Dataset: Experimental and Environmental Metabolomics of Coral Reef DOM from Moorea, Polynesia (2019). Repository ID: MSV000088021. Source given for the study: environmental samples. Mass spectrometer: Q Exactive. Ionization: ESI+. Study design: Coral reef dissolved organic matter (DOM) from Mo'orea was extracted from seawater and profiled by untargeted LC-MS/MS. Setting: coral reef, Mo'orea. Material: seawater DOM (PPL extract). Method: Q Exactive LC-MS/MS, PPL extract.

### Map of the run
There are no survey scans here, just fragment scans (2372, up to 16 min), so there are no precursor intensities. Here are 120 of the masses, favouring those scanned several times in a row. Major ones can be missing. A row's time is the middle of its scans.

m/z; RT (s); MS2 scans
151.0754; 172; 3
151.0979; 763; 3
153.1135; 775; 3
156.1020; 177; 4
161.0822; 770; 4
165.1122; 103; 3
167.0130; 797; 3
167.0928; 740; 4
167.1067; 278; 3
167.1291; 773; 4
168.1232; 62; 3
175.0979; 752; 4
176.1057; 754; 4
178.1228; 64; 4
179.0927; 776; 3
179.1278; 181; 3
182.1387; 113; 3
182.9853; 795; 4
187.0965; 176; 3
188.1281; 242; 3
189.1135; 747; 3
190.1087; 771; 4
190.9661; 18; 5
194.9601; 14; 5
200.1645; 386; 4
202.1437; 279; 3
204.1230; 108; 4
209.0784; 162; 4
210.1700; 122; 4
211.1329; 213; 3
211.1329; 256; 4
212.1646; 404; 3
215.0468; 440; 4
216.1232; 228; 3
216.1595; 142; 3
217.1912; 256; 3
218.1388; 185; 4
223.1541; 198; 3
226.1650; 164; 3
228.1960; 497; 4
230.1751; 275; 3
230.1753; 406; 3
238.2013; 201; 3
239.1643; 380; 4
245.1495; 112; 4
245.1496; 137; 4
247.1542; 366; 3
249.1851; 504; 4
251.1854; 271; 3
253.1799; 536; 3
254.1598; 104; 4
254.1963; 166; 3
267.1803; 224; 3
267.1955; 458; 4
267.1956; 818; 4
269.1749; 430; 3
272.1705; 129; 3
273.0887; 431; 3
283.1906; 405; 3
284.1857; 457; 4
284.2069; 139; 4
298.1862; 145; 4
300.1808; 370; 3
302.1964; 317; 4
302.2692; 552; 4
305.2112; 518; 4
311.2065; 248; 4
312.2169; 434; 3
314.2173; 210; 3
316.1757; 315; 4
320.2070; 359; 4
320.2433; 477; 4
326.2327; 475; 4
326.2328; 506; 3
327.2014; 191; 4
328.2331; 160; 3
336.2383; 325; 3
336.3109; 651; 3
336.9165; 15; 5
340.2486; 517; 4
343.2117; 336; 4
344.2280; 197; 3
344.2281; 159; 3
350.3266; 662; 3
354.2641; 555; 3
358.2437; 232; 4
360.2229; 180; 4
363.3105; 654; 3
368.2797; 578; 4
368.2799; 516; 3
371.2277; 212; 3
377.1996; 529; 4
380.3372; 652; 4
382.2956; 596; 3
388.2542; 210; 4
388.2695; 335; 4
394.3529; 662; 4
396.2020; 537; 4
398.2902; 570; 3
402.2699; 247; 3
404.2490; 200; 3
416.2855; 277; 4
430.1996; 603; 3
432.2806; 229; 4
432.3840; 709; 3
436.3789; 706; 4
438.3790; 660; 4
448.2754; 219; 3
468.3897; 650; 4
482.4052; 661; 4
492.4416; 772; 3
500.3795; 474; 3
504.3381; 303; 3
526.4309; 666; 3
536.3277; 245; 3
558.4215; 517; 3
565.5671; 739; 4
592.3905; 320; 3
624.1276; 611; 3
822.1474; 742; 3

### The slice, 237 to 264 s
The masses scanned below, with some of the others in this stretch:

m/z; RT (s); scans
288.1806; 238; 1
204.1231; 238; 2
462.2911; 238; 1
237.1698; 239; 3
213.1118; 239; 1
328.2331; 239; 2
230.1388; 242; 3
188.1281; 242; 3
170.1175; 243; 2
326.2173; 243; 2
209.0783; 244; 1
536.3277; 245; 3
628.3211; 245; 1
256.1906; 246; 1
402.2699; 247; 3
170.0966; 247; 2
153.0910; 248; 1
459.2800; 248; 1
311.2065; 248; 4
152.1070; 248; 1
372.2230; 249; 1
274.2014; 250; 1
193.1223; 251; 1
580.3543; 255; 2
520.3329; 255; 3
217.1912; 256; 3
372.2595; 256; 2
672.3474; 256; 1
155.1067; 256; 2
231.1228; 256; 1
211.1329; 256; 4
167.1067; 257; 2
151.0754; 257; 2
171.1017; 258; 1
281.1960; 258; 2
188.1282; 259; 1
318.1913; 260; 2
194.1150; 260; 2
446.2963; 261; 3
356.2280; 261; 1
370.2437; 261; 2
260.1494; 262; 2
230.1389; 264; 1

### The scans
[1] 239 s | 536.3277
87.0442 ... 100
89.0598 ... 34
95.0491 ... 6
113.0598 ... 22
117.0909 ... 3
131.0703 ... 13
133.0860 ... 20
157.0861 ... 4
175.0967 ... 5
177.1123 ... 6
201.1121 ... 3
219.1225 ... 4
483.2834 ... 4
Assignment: Ion C22H50NO13+, likely [M+NH4]+ of C22H46O13; structure open. Confidence 0.84. Likely class: Organooxygen compounds.
Fragment ions: 87.0442 C4H7O2+; 89.0598 C4H9O2+; 95.0491 C6H7O+; 113.0598 C6H9O2+; 131.0703 C6H11O3+; 133.0860 C6H13O3+; 157.0861 C8H13O3+; 175.0967 C8H15O4+; 177.1123 C8H17O4+; 219.1225 C10H19O5+

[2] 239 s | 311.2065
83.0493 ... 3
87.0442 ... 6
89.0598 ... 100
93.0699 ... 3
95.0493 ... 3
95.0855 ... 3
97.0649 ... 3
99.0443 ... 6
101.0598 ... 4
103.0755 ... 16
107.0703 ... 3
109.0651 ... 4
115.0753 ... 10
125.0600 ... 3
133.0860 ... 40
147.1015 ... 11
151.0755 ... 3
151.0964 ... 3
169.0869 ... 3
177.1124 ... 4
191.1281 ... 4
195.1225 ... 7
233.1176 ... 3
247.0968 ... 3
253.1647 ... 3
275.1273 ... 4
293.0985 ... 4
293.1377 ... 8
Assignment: Ion C14H31O7+, likely [M+H]+ of C14H30O7; structure open. Confidence 0.80. Likely class: Organooxygen compounds.
Fragment ions: 87.0442 C4H7O2+; 89.0598 C4H9O2+; 99.0443 C5H7O2+; 103.0755 C5H11O2+; 109.0651 C7H9O+; 115.0753 C6H11O2+; 133.0860 C6H13O3+ (loss of C8H18O4); 147.1015 C7H15O3+ (loss of C7H16O4); 195.1225 C8H19O5+ (loss of C6H12O2)

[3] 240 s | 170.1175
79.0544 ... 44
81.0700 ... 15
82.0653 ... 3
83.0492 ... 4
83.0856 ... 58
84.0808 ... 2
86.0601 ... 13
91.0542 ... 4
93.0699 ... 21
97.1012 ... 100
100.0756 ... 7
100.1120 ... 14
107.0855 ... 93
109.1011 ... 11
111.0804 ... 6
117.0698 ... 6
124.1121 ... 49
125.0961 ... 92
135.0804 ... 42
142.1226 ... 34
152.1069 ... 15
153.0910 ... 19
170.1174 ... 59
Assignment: Ion formula C9H16NO2+; adduct and structure open. Confidence 1.00.
Fragment ions: 79.0544 C6H7+ (loss of C3H9NO2); 81.0700 C6H9+ (loss of C3H7NO2); 83.0856 C6H11+ (loss of C3H5NO2); 86.0601 C4H8NO+ (loss of C5H8O); 91.0542 C7H7+; 93.0699 C7H9+ (loss of C2H7NO2); 97.1012 C7H13+ (loss of C2H3NO2); 100.0756 C5H10NO+ (loss of C4H6O); 100.1120 C6H14N+ (loss of C3H2O2); 107.0855 C8H11+ (loss of CH5NO2); 109.1011 C8H13+ (loss of CH3NO2); 111.0804 C7H11O+ (loss of C2H5NO); 117.0698 C9H9+ (loss of 2 H2O + NH3); 124.1121 C8H14N+ (loss of CH2O2); 125.0961 C8H13O+ (loss of CH3NO); 135.0804 C9H11O+ (loss of H2O + NH3); 142.1226 C8H16NO+ (loss of CO); 152.1069 C9H14NO+ (loss of H2O); 153.0910 C9H13O2+ (loss of NH3); 170.1174 C9H16NO2+ precursor

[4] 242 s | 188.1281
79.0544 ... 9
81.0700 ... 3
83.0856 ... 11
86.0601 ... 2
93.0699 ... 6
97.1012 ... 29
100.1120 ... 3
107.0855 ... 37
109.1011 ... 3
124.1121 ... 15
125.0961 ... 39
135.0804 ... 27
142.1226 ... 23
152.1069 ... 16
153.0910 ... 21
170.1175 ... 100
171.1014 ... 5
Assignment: [M+H]+ of C9H17NO3; best candidate, uncertain: 9-amino-9-oxononanoic acid, NC(=O)CCCCCCCC(=O)O. Confidence 0.53. Likely class: Fatty Acyls.
Structure candidates for C9H17NO3 [M+H]+, most likely first: 9-amino-9-oxononanoic acid, NC(=O)CCCCCCCC(=O)O (0.53); 8-amino-7-oxononanoic acid, CC(N)C(=O)CCCCCC(=O)O (0.07); 8-amino-2-methyl-8-oxooctanoic acid, CC(CCCCCC(N)=O)C(=O)O (0.05); something else (0.35)
Fragment ions: 79.0544 C6H7+; 83.0856 C6H11+ (loss of C3H7NO3); 93.0699 C7H9+; 97.1012 C7H13+ (loss of C2H5NO3); 107.0855 C8H11+; 124.1121 C8H14N+ (loss of CH2O2 + H2O); 125.0961 C8H13O+ (loss of CH5NO2); 135.0804 C9H11O+ (loss of 2 H2O + NH3); 142.1226 C8H16NO+ (loss of CH2O2); 152.1069 C9H14NO+ (loss of 2 H2O); 153.0910 C9H13O2+ (loss of H2O + NH3); 170.1175 C9H16NO2+ (loss of H2O); 171.1014 C9H15O3+ (loss of NH3)

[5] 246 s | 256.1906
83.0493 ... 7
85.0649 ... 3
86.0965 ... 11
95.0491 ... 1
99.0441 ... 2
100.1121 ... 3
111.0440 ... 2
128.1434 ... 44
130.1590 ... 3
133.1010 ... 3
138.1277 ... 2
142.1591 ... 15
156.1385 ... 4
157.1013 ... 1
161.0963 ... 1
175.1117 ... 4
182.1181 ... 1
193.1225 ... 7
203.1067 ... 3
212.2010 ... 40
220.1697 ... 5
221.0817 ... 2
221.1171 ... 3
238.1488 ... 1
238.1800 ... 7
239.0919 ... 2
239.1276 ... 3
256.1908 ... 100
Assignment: Ion formula C14H26NO3+; adduct and structure open. Confidence 0.96.
Fragment ions: 83.0493 C5H7O+ (loss of C9H19NO2); 85.0649 C5H9O+ (loss of C9H17NO2); 86.0965 C5H12N+ (loss of C9H14O3); 99.0441 C5H7O2+ (loss of C9H19NO); 100.1121 C6H14N+ (loss of C8H12O3); 128.1434 C8H18N+ (loss of C6H8O3); 130.1590 C8H20N+ (loss of C6H6O3); 133.1010 C10H13+; 142.1591 C9H20N+ (loss of C5H6O3); 156.1385 C9H18NO+ (loss of C5H8O2); 175.1117 C12H15O+; 193.1225 C12H17O2+; 212.2010 C13H26NO+ (loss of CO2); 220.1697 C14H22NO+ (loss of 2 H2O); 238.1800 C14H24NO2+ (loss of H2O); 256.1908 C14H26NO3+ precursor

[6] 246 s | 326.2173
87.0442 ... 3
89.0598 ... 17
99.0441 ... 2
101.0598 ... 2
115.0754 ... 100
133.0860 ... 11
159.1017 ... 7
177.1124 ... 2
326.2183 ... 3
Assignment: Ion C14H32NO7+, likely [M+NH4]+ of C14H28O7; structure open. Confidence 0.98.
Structure candidates for C14H28O7 [M+NH4]+, most likely first: CC(=O)CCOCCOCCOCCOCCOCCO (0.41); C=COCCOCCOCCOCCOCCOCCO (0.26); CCCC(=O)OCCOCCOCCOCCOCCO (0.03); something else (0.30)
Fragment ions: 89.0598 C4H9O2+; 115.0754 C6H11O2+; 133.0860 C6H13O3+ (loss of C8H19NO4); 159.1017 C8H15O3+; 326.2183 C14H32NO7+ precursor

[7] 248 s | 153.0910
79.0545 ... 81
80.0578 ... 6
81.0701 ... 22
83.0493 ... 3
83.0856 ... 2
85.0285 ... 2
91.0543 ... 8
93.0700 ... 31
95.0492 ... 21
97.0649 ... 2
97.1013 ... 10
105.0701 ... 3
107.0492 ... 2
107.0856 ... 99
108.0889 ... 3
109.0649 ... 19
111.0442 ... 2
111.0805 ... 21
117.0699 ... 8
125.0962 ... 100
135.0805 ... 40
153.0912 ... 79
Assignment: Ion formula C9H13O2+; adduct and structure open. May be an in-source fragment. Confidence 1.00.
Fragment ions: 79.0545 C6H7+ (loss of C3H6O2); 81.0701 C6H9+ (loss of C3H4O2); 91.0543 C7H7+ (loss of C2H6O2); 93.0700 C7H9+ (loss of C2H4O2); 95.0492 C6H7O+ (loss of C3H6O); 97.1013 C7H13+ (loss of C2O2); 107.0856 C8H11+ (loss of CH2O2); 109.0649 C7H9O+ (loss of C2H4O); 111.0805 C7H11O+ (loss of C2H2O); 117.0699 C9H9+ (loss of 2 H2O); 125.0962 C8H13O+ (loss of CO); 135.0805 C9H11O+ (loss of H2O); 153.0912 C9H13O2+ precursor

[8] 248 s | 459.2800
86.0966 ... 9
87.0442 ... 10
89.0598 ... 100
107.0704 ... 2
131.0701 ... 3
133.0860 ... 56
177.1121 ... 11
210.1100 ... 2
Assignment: C20H42O11, seen as [M+H]+; assigned to decaethylene glycol, OCCOCCOCCOCCOCCOCCOCCOCCOCCOCCO. Confidence 0.90. Likely class: Organooxygen compounds.
Structure candidates for C20H42O11 [M+H]+, most likely first: decaethylene glycol, OCCOCCOCCOCCOCCOCCOCCOCCOCCOCCO (0.90); something else (0.10)
Fragment ions: 87.0442 C4H7O2+; 89.0598 C4H9O2+ (piece *CCOCCO); 133.0860 C6H13O3+ (piece *CCOCCOCCO); 177.1121 C8H17O4+ (piece *CCOCCOCCOCCO)

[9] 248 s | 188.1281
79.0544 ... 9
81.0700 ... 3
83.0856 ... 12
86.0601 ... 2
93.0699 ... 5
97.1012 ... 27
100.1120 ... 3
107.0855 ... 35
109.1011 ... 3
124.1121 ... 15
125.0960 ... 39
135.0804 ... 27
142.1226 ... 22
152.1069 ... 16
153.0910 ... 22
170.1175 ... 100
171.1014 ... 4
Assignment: [M+H]+ of C9H17NO3; best candidate, uncertain: 9-amino-9-oxononanoic acid, NC(=O)CCCCCCCC(=O)O. Confidence 0.53. Likely class: Fatty Acyls.
Structure candidates for C9H17NO3 [M+H]+, most likely first: 9-amino-9-oxononanoic acid, NC(=O)CCCCCCCC(=O)O (0.53); 8-amino-7-oxononanoic acid, CC(N)C(=O)CCCCCC(=O)O (0.07); 8-amino-2-methyl-8-oxooctanoic acid, CC(CCCCCC(N)=O)C(=O)O (0.05); something else (0.35)
Fragment ions: 79.0544 C6H7+; 83.0856 C6H11+ (loss of C3H7NO3); 93.0699 C7H9+; 97.1012 C7H13+ (loss of C2H5NO3); 107.0855 C8H11+; 124.1121 C8H14N+ (loss of CH2O2 + H2O); 125.0960 C8H13O+ (loss of CH5NO2); 135.0804 C9H11O+ (loss of 2 H2O + NH3); 142.1226 C8H16NO+ (loss of CH2O2); 152.1069 C9H14NO+ (loss of 2 H2O); 153.0910 C9H13O2+ (loss of H2O + NH3); 170.1175 C9H16NO2+ (loss of H2O); 171.1014 C9H15O3+ (loss of NH3)

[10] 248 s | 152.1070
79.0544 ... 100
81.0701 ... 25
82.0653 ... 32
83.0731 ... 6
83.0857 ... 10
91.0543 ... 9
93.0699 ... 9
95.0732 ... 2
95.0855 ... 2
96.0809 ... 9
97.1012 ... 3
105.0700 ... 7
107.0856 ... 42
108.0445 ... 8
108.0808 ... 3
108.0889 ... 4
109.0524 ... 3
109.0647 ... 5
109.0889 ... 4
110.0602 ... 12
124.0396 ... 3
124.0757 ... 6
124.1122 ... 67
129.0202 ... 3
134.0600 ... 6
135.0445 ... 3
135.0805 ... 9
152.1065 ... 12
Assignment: Ion formula C9H14NO+; adduct and structure open. Confidence 0.99.
Fragment ions: 79.0544 C6H7+ (loss of C3H7NO); 81.0701 C6H9+ (loss of C3H5NO); 82.0653 C5H8N+ (loss of C4H6O); 83.0857 C6H11+ (loss of C3H3NO); 91.0543 C7H7+ (loss of C2H7NO); 93.0699 C7H9+ (loss of C2H5NO); 96.0809 C6H10N+ (loss of C3H4O); 105.0700 C8H9+ (loss of CH5NO); 107.0856 C8H11+ (loss of CH3NO); 108.0445 C6H6NO+ (loss of C3H8); 109.0647 C7H9O+ (loss of C2H5N); 110.0602 C6H8NO+ (loss of C3H6); 124.0757 C7H10NO+ (loss of C2H4); 124.1122 C8H14N+ (loss of CO); 135.0805 C9H11O+ (loss of NH3); 152.1065 C9H14NO+ precursor

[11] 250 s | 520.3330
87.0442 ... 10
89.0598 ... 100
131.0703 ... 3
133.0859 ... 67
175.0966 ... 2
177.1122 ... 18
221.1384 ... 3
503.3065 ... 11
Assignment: [M+NH4]+, C22H46O12, OCCOCCOCCOCCOCCOCCOCCOCCOCCOCCOCCO, undecaethylene glycol [level 2] Isomers are not excluded. (Organic oxygen compounds / Organooxygen compounds).
Fragment ions: 87.0442 C4H7O2+; 89.0598 C4H9O2+ (piece *CCOCCO); 131.0703 C6H11O3+; 133.0859 C6H13O3+ (piece *CCOCCOCCO); 175.0966 C8H15O4+; 177.1122 C8H17O4+ (piece *CCOCCOCCOCCO); 221.1384 C10H21O5+ (piece *CCOCCOCCOCCOCCO); 503.3065 C22H47O12+ (loss of NH3)

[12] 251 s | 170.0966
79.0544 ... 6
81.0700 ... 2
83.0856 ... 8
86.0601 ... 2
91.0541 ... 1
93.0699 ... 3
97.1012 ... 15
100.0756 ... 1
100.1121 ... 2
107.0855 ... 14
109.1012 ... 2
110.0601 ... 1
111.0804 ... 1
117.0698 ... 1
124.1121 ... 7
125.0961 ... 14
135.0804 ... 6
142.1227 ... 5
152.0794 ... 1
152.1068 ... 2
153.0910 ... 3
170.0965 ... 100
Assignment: No formula scored well. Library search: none.

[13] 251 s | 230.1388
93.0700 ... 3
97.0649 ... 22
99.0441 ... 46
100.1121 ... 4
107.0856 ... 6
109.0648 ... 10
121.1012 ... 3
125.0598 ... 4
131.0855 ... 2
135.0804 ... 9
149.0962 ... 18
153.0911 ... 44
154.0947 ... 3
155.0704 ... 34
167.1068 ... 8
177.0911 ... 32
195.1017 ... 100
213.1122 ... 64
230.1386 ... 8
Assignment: Ion formula C11H20NO4+; adduct and structure open. Confidence 1.00. Likely class: Lactones.
Fragment ions: 97.0649 C6H9O+ (loss of C5H11NO3); 99.0441 C5H7O2+ (loss of C6H13NO2); 107.0856 C8H11+ (loss of C3H9NO4); 109.0648 C7H9O+ (loss of C4H11NO3); 135.0804 C9H11O+; 149.0962 C10H13O+; 153.0911 C9H13O2+ (loss of C2H7NO2); 155.0704 C8H11O3+ (loss of C3H9NO); 167.1068 C10H15O2+ (loss of CH5NO2); 177.0911 C11H13O2+ (loss of 2 H2O + NH3); 195.1017 C11H15O3+ (loss of H2O + NH3); 213.1122 C11H17O4+ (loss of NH3); 230.1386 C11H20NO4+ precursor

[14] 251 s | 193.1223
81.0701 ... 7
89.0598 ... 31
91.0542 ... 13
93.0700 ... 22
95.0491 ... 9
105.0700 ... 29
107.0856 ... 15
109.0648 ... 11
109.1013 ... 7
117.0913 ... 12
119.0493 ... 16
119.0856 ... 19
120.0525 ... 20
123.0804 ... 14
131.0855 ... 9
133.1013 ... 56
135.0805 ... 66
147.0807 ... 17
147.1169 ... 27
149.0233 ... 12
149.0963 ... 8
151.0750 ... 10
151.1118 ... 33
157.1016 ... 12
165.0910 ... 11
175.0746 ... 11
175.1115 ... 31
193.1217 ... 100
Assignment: Ion formula C12H17O2+; adduct and structure open. Confidence 1.00.
Fragment ions: 81.0701 C6H9+ (loss of C6H8O2); 91.0542 C7H7+ (loss of C5H10O2); 93.0700 C7H9+ (loss of C5H8O2); 95.0491 C6H7O+ (loss of C6H10O); 105.0700 C8H9+ (loss of C4H8O2); 107.0856 C8H11+ (loss of C4H6O2); 109.0648 C7H9O+ (loss of C5H8O); 109.1013 C8H13+ (loss of C4H4O2); 117.0913 C6H13O2+ (loss of C6H4); 119.0493 C8H7O+ (loss of C4H10O); 119.0856 C9H11+ (loss of C3H6O2); 123.0804 C8H11O+ (loss of C4H6O); 131.0855 C10H11+ (loss of C2H6O2); 133.1013 C10H13+ (loss of C2H4O2); 135.0805 C9H11O+ (loss of C3H6O); 147.0807 C10H11O+ (loss of C2H6O); 147.1169 C11H15+ (loss of CH2O2); 149.0963 C10H13O+ (loss of C2H4O); 151.0750 C9H11O2+ (loss of C3H6); 151.1118 C10H15O+ (loss of C2H2O); 157.1016 C12H13+ (loss of 2 H2O); 165.0910 C10H13O2+ (loss of C2H4); 175.1115 C12H15O+ (loss of H2O); 193.1217 C12H17O2+ precursor

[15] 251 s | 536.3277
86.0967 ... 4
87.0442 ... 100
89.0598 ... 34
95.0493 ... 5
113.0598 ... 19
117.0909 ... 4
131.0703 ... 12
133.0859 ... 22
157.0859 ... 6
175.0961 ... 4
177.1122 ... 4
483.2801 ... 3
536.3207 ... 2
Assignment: Ion C22H50NO13+, likely [M+NH4]+ of C22H46O13; structure open. Confidence 0.84. Likely class: Organooxygen compounds.
Fragment ions: 87.0442 C4H7O2+; 89.0598 C4H9O2+; 95.0493 C6H7O+; 113.0598 C6H9O2+; 131.0703 C6H11O3+; 133.0859 C6H13O3+; 157.0859 C8H13O3+; 175.0961 C8H15O4+

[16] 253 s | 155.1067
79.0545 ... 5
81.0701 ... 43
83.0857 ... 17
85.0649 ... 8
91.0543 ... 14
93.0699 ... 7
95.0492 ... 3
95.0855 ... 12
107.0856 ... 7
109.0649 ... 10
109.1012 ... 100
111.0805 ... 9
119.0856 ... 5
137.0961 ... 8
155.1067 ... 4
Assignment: Ion formula C9H15O2+; adduct and structure open. Confidence 1.00.
Fragment ions: 79.0545 C6H7+ (loss of C3H8O2); 81.0701 C6H9+ (loss of C3H6O2); 83.0857 C6H11+ (loss of C3H4O2); 85.0649 C5H9O+ (loss of C4H6O); 91.0543 C7H7+; 93.0699 C7H9+ (loss of C2H6O2); 95.0855 C7H11+ (loss of C2H4O2); 107.0856 C8H11+ (loss of CH4O2); 109.0649 C7H9O+ (loss of C2H6O); 109.1012 C8H13+ (loss of CH2O2); 111.0805 C7H11O+ (loss of C2H4O); 119.0856 C9H11+ (loss of 2 H2O); 137.0961 C9H13O+ (loss of H2O); 155.1067 C9H15O2+ precursor

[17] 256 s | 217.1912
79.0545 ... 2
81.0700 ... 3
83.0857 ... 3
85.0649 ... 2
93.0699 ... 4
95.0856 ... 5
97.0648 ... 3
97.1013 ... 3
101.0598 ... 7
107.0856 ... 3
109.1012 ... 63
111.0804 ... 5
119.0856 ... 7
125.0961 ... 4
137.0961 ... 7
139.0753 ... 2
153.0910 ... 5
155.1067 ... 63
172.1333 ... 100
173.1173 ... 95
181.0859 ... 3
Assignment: Ion formula probably C11H25N2O2+. This spectrum alone may not be enough to confirm it. Confidence 0.67.
Fragment ions: 93.0699 C7H9+; 95.0856 C7H11+; 101.0598 C5H9O2+ (loss of C6H16N2); 109.1012 C8H13+; 111.0804 C7H11O+; 119.0856 C9H11+; 125.0961 C8H13O+; 172.1333 C9H18NO2+ (loss of C2H7N)

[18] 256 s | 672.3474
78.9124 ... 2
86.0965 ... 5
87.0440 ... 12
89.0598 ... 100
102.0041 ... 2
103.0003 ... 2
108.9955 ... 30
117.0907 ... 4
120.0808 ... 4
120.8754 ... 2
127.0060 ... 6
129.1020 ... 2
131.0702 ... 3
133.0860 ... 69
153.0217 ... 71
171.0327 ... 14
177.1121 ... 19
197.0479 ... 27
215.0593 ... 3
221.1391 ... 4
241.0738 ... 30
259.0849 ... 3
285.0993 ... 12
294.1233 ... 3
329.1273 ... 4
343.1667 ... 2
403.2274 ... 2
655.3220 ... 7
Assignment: Ion C26H58NO16S+, likely [M+NH4]+ of C26H54O16S; structure open. Confidence 0.89.
Structure candidates for C26H54O16S [M+NH4]+, most likely first: O=S(=O)(O)CCOCCOCCOCCOCCOCCOCCOCCOCCOCCOCCOCCOCCO (in silico) (0.16); something else (0.84)
Fragment ions: 87.0440 C4H7O2+; 89.0598 C4H9O2+; 108.9955 C2H5O3S+; 127.0060 C2H7O4S+; 133.0860 C6H13O3+; 153.0217 C4H9O4S+; 171.0327 C4H11O5S+; 177.1121 C8H17O4+; 197.0479 C6H13O5S+; 241.0738 C8H17O6S+; 285.0993 C16H15NO4+•; 655.3220 C26H55O16S+ (loss of NH3)

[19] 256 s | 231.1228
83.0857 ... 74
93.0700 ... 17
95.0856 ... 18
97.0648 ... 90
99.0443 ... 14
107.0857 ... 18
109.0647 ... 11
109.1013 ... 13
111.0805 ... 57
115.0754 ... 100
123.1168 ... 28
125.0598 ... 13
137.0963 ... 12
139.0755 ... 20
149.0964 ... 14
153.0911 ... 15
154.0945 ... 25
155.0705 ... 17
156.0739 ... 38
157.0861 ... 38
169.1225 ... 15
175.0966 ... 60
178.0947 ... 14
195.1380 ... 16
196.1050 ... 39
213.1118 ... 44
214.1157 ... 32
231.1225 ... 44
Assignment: Ion formula C11H19O5+; adduct and structure open. Confidence 0.90.
Structure candidates for C11H18O5 [M+H]+, most likely first: CC(CC(O)CCC1OC(=O)C1C)OC=O (0.15); something else (0.85)
Fragment ions: 83.0857 C6H11+ (loss of C5H8O5); 93.0700 C7H9+ (loss of C4H10O5); 95.0856 C7H11+ (loss of C4H8O5); 97.0648 C6H9O+ (loss of C5H10O4); 99.0443 C5H7O2+ (loss of C6H12O3); 107.0857 C8H11+ (loss of C3H8O5); 109.0647 C7H9O+ (loss of C4H10O4); 109.1013 C8H13+ (loss of C3H6O5); 111.0805 C7H11O+ (loss of C4H8O4); 115.0754 C6H11O2+ (loss of C5H8O3); 123.1168 C9H15+ (loss of C2H4O5); 125.0598 C7H9O2+ (loss of C4H10O3); 137.0963 C9H13O+ (loss of C2H6O4); 139.0755 C8H11O2+ (loss of C3H8O3); 149.0964 C10H13O+; 153.0911 C9H13O2+ (loss of C2H6O3); 155.0705 C8H11O3+ (loss of C3H8O2); 157.0861 C8H13O3+ (loss of C3H6O2); 169.1225 C10H17O2+ (loss of CH2O3); 175.0966 C8H15O4+ (loss of C3H4O); 213.1118 C11H17O4+ (loss of H2O); 231.1225 C11H19O5+ precursor

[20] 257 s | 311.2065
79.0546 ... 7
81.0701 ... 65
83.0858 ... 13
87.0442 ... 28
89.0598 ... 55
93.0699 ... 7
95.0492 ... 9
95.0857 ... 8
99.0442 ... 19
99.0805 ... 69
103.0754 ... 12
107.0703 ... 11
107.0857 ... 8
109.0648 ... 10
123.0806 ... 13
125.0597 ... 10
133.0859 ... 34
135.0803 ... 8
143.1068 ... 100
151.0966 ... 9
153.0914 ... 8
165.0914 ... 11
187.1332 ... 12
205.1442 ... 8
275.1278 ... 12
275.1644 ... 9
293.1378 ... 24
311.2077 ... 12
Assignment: Ion C14H31O7+, likely [M+H]+ of C14H30O7; structure open. Confidence 0.93.
Fragment ions: 79.0546 C6H7+; 81.0701 C6H9+; 83.0858 C6H11+; 87.0442 C4H7O2+; 89.0598 C4H9O2+; 93.0699 C7H9+; 95.0492 C6H7O+; 95.0857 C7H11+; 99.0442 C5H7O2+; 99.0805 C6H11O+; 103.0754 C5H11O2+; 107.0703 C4H11O3+; 107.0857 C8H11+; 109.0648 C7H9O+; 123.0806 C8H11O+; 125.0597 C7H9O2+; 133.0859 C6H13O3+ (loss of C8H18O4); 135.0803 C9H11O+; 143.1068 C8H15O2+; 151.0966 C6H15O4+ (loss of C8H16O3); 153.0914 C9H13O2+; 165.0914 C10H13O2+; 205.1442 C10H21O4+ (loss of C4H10O3); 311.2077 C14H31O7+ precursor

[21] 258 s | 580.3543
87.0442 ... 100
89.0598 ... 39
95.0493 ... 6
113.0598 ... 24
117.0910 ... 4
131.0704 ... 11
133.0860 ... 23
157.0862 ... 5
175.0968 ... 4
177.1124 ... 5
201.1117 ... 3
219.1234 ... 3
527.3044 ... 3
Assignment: Ion formula probably C24H54NO14+. Confidence 0.66. Likely class: Organooxygen compounds.
Structure candidates for C24H50O14 [M+NH4]+, most likely first: OCCOCCOCCOCCOCCOCCOCCOCCOCCOCCOCCOCCOO (0.20); OCCOCCOCCOCCOCCOCCOOCCOCCOCCOCCOCCOCCO (0.04); something else (0.76)
Fragment ions: 87.0442 C4H7O2+; 89.0598 C4H9O2+; 95.0493 C6H7O+; 113.0598 C6H9O2+; 117.0910 C6H13O2+; 131.0704 C6H11O3+; 133.0860 C6H13O3+; 157.0862 C8H13O3+; 175.0968 C8H15O4+; 177.1124 C8H17O4+

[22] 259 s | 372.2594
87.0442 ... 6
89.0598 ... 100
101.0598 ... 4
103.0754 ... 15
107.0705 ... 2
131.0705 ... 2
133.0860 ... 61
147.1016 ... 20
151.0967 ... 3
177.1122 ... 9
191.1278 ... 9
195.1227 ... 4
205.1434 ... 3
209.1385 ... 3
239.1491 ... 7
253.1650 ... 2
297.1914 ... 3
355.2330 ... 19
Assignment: Ion C16H38NO8+, likely [M+NH4]+ of C16H34O8; structure open. Confidence 0.96. Likely class: Organooxygen compounds.
Fragment ions: 87.0442 C4H7O2+; 89.0598 C4H9O2+; 101.0598 C5H9O2+; 103.0754 C5H11O2+; 133.0860 C6H13O3+; 147.1016 C7H15O3+; 177.1122 C8H17O4+; 191.1278 C9H19O4+; 239.1491 C10H23O6+ (loss of C6H15NO2); 355.2330 C16H35O8+ (loss of NH3)

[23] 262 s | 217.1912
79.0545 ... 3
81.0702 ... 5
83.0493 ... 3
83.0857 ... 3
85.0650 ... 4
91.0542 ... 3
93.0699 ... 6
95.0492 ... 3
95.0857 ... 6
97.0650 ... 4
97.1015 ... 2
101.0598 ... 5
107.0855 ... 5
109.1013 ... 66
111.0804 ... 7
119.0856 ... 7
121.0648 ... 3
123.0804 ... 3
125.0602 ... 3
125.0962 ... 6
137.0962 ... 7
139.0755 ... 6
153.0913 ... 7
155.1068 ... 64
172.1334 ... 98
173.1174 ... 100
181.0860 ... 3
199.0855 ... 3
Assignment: The ion at 109.1013 would be the monomer if this is a proton-bound dimer. Losses from the precursor: C2H7N to 172.1334. Low-mass fragments fit 172.1334 C9H18NO2+, 109.1013 C8H13+, 101.0598 C5H9O2+, 95.0857 C7H11+. No formula scored well. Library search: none.

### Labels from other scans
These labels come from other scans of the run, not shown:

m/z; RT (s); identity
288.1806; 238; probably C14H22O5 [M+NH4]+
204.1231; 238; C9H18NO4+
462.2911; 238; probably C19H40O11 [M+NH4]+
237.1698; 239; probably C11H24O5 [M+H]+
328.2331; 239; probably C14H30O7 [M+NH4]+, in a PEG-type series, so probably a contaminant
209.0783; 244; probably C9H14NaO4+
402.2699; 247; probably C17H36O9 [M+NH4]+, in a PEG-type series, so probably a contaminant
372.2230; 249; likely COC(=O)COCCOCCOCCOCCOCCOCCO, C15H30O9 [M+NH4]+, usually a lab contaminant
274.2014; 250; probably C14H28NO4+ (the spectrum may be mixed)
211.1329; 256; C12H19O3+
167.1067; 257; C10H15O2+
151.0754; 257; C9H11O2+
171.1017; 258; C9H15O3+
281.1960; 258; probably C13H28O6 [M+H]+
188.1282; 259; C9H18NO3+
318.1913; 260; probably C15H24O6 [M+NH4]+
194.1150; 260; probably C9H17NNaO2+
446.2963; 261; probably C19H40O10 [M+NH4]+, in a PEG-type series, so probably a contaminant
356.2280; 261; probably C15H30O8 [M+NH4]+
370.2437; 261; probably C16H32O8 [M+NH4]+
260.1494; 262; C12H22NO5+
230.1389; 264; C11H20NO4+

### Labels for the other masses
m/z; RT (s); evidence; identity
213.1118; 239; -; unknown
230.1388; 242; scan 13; C11H20NO4+
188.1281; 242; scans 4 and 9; tentatively 9-amino-9-oxononanoic acid, C9H17NO3 [M+H]+
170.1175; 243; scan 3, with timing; probably [M+H-H2O]+ of the molecule that gives 188.1281 (tentatively 9-amino-9-oxononanoic acid)
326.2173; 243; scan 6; probably C14H28O7 [M+NH4]+
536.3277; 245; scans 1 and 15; probably C22H46O13 [M+NH4]+, in a PEG-type series, so probably a contaminant
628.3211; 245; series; probably a PEG-type polymer or detergent, one of a series 44.026 Da apart in neutral mass
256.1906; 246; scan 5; C14H26NO3+
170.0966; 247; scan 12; unknown
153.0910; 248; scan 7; C9H13O2+
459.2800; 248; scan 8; decaethylene glycol, C20H42O11 [M+H]+, usually a lab contaminant
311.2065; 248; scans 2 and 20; probably C14H30O7 [M+H]+, in a PEG-type series, so probably a contaminant
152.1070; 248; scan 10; C9H14NO+
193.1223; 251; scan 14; C12H17O2+
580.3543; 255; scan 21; tentatively C24H54NO14+, in a PEG-type series, so probably a contaminant
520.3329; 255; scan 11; putatively undecaethylene glycol, C22H46O12 [M+NH4]+, usually a lab contaminant
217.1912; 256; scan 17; tentatively C11H25N2O2+
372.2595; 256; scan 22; probably C16H34O8 [M+NH4]+, in a PEG-type series, so probably a contaminant
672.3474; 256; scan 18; probably C26H54O16S [M+NH4]+, in a PEG-type series, so probably a contaminant
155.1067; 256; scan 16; C9H15O2+
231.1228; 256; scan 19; C11H19O5+

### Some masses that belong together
- At 242 s, 2 masses probably come from one molecule, tentatively 9-amino-9-oxononanoic acid (C9H17NO3): 188.1281 [M+H]+ and 170.1175 [M+H-H2O]+.